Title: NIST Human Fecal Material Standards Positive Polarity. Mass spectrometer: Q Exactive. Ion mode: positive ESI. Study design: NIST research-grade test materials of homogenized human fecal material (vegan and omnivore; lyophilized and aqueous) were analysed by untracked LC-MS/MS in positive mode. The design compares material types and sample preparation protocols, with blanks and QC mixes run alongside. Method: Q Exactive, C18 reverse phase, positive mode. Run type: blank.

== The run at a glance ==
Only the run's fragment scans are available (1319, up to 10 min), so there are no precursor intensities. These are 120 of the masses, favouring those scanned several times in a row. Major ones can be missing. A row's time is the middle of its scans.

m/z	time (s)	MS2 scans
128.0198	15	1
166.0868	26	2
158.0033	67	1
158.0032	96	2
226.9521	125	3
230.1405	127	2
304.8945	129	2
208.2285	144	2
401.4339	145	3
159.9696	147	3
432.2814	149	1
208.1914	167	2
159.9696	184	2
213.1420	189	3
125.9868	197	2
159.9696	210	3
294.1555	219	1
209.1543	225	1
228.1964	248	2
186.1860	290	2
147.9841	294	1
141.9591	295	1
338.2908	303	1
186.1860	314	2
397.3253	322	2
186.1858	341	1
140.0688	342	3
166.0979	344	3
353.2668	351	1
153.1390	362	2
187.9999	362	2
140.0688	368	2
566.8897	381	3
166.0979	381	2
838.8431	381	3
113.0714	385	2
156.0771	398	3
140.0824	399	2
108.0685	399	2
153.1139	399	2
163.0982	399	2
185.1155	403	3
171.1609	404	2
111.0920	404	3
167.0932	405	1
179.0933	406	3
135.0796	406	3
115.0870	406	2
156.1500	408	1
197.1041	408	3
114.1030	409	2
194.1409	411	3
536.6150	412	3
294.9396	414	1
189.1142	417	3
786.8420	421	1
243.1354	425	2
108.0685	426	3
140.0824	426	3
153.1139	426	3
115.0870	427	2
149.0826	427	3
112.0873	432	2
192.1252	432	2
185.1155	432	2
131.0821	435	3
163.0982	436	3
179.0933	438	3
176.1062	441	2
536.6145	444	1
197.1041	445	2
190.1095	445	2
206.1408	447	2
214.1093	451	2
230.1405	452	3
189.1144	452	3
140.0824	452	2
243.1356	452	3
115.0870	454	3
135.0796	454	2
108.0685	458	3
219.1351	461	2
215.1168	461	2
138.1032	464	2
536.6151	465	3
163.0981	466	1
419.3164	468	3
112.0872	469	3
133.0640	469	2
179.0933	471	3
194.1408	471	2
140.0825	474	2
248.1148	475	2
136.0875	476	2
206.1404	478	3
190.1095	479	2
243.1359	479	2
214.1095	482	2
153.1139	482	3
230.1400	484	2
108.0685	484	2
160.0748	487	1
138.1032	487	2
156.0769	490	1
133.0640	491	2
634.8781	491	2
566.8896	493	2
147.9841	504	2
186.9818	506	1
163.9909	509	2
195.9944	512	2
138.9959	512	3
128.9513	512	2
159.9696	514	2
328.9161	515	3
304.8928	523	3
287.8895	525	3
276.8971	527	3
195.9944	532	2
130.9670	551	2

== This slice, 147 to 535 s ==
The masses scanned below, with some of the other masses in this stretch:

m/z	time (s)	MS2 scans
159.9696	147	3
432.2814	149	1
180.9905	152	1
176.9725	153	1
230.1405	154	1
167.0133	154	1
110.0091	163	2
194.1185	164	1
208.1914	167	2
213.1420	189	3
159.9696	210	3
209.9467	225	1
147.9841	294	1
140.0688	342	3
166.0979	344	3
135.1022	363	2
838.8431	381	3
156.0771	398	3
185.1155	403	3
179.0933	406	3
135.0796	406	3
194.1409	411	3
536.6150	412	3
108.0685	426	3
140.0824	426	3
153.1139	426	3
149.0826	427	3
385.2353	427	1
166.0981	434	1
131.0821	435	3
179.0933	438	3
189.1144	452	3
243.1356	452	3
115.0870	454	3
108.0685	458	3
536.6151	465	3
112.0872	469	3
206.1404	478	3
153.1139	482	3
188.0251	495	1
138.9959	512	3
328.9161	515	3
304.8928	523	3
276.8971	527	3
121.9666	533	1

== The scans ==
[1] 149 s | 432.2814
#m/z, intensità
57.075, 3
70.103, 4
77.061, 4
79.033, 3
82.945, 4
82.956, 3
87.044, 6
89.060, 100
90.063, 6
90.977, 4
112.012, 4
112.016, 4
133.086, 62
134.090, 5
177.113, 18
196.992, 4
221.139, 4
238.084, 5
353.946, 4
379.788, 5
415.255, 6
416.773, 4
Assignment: [M+NH4]+ of C18H38O10, probably Nonaethylene glycol, OCCOCCOCCOCCOCCOCCOCCOCCOCCO. Confidence 0.85. Likely class: Organooxygen compounds.
Annotated peaks: m/z 77.061 C3H9O2+; m/z 87.044 C4H7O2+; m/z 89.060 C4H9O2+ from *CCOCCO; m/z 133.086 C6H13O3+ from *CCOCCOCCO; m/z 177.113 C8H17O4+ from *CCOCCOCCOCCO; m/z 221.139 C10H21O5+ from *CCOCCOCCOCCOCCO; m/z 415.255 C18H39O10+ (NH3 lost)
Possible structures for C18H38O10 [M+NH4]+ (probability): Nonaethylene glycol, OCCOCCOCCOCCOCCOCCOCCOCCOCCO 85%; none of these 15%

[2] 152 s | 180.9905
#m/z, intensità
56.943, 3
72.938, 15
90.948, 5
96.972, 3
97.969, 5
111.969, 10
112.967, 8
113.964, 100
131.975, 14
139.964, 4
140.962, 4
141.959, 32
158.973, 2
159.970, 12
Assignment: Likely inorganic or metal-containing ion. Confidence 0.80.

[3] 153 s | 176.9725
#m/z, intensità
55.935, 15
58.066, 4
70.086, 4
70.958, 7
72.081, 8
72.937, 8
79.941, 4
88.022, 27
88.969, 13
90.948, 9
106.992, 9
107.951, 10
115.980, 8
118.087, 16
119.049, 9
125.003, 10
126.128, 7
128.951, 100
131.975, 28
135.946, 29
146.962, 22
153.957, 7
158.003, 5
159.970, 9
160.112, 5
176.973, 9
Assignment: Likely inorganic or metal-containing ion. Confidence 0.80.

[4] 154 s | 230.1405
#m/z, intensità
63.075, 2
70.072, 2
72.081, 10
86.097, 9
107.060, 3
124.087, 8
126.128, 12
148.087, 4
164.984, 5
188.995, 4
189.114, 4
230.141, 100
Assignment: Ion formula C12H16N5+; adduct and structure open. Confidence 0.97.
Annotated peaks: m/z 72.081 C4H10N+ (C8H6N4 lost); m/z 86.097 C5H12N+ (C7H4N4 lost); m/z 107.060 C6H7N2+ (C6H9N3 lost); m/z 124.087 C6H10N3+ (C6H6N2 lost); m/z 148.087 C8H10N3+ (C4H6N2 lost); m/z 189.114 C10H13N4+ (C2H3N lost); m/z 230.141 C12H16N5+ (precursor)

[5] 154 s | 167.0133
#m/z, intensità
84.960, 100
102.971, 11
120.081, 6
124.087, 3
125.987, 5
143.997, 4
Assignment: Reads as calcium adduct ion (CaC5H7N2O2+). Confidence 0.86.

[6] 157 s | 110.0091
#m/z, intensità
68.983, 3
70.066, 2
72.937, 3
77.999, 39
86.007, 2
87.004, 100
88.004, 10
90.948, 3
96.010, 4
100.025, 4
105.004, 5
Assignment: Reads as magnesium adduct ion (MgC3H4NO2+). Confidence 0.94.

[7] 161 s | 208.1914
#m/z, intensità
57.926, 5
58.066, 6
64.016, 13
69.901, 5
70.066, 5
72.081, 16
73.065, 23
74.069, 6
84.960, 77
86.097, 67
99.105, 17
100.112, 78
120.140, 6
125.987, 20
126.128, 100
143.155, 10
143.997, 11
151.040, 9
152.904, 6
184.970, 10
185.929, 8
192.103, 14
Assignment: Best ion formula, uncertain: C10H26NO3+. The call may need more than this one scan. Confidence 0.61.
Annotated peaks: m/z 73.065 C4H9O+

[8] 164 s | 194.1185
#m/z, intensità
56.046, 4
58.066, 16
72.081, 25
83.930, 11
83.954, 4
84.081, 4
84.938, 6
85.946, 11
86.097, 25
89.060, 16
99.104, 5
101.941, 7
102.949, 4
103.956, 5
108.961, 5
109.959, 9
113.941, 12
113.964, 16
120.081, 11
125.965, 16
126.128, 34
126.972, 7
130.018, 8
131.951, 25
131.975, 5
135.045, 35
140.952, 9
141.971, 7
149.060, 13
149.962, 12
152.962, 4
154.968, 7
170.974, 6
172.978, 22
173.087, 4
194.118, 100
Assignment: Ion formula C11H16NO2+; adduct and structure open. This scan alone may not settle the call.

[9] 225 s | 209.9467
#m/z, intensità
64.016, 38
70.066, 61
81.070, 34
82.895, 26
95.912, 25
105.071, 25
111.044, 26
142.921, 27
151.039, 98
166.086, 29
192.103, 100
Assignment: Unknown.

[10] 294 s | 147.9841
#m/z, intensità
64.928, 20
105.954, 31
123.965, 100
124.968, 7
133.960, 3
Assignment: Likely inorganic or metal-containing ion. Confidence 0.80.

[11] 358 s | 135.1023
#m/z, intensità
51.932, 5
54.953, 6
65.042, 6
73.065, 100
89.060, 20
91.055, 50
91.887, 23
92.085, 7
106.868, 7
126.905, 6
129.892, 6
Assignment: Tentatively 2-(2-Ethoxyethoxy)ethanol, CCOCCOCCO or a related isomer (C6H14O3, [M+H]+). Confidence 0.51.
Annotated peaks: m/z 73.065 C4H9O+ (C2H6O2 lost); m/z 89.060 C4H9O2+ (C2H6O lost)
Possible structures for C6H14O3 [M+H]+ (probability): 2-(2-Ethoxyethoxy)ethanol, CCOCCOCCO 46%; none of these 54%

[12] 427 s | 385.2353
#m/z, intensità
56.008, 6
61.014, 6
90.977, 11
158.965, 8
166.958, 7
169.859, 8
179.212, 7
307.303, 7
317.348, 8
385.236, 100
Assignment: Best ion formula, uncertain: C22H34NaO4+. This scan alone may not settle the call.

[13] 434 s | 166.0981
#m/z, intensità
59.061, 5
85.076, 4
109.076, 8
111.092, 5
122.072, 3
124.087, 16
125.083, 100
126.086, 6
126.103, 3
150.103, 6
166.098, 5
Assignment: Best ion formula, uncertain: C8H12N3O+. This scan alone may not settle the call.

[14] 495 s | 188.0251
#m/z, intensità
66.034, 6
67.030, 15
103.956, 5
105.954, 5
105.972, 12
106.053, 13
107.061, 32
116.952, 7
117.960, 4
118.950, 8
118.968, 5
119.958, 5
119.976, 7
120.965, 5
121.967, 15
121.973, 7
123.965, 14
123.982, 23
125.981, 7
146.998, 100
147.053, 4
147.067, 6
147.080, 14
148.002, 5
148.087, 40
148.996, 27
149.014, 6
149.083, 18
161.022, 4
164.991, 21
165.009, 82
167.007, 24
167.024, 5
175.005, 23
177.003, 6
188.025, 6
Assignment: Reads as iron adduct ion (FeC5H12N2O2+). Confidence 0.65.

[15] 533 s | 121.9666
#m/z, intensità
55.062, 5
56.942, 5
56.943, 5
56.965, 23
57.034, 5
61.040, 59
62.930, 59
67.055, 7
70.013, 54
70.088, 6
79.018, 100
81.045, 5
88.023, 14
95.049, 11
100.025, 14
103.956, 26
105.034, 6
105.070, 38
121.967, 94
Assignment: Losses from the precursor: H2O to 103.956.

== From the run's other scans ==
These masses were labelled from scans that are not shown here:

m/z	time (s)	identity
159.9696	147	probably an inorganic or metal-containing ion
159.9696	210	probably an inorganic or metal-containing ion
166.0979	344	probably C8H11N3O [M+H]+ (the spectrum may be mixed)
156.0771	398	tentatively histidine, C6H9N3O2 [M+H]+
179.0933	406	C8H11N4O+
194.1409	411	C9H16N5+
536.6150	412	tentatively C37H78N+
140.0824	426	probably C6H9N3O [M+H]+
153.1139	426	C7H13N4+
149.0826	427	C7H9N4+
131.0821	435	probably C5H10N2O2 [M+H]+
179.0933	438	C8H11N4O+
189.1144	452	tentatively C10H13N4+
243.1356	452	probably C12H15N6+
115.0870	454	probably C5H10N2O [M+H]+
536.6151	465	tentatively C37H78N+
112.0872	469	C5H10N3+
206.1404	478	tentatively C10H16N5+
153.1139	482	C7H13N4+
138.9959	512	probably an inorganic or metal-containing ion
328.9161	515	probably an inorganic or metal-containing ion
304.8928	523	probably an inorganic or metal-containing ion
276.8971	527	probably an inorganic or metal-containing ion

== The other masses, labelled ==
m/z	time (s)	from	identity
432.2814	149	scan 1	likely Nonaethylene glycol, C18H38O10 [M+NH4]+, usually a lab contaminant
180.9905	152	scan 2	probably an inorganic or metal-containing ion
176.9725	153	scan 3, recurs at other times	probably an inorganic or metal-containing ion (perhaps background, or a peak's tail)
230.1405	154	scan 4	C12H16N5+
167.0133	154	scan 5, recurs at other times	probably a calcium adduct ion (perhaps background, or a peak's tail)
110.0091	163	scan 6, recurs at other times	probably a magnesium adduct ion (perhaps background, or a peak's tail)
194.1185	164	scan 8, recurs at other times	probably C11H16NO2+ (perhaps background, or a peak's tail)
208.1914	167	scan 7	tentatively C10H26NO3+
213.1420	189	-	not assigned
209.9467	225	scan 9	not assigned
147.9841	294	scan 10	probably an inorganic or metal-containing ion
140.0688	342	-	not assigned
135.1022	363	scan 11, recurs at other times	tentatively 2-(2-Ethoxyethoxy)ethanol or an isomer, C6H14O3 [M+H]+, usually a lab contaminant (perhaps background, or a peak's tail)
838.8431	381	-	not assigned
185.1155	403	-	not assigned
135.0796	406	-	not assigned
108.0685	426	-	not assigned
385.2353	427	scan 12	tentatively C22H34NaO4+
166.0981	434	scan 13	tentatively C8H12N3O+
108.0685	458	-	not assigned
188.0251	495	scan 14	probably an iron adduct ion
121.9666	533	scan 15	not assigned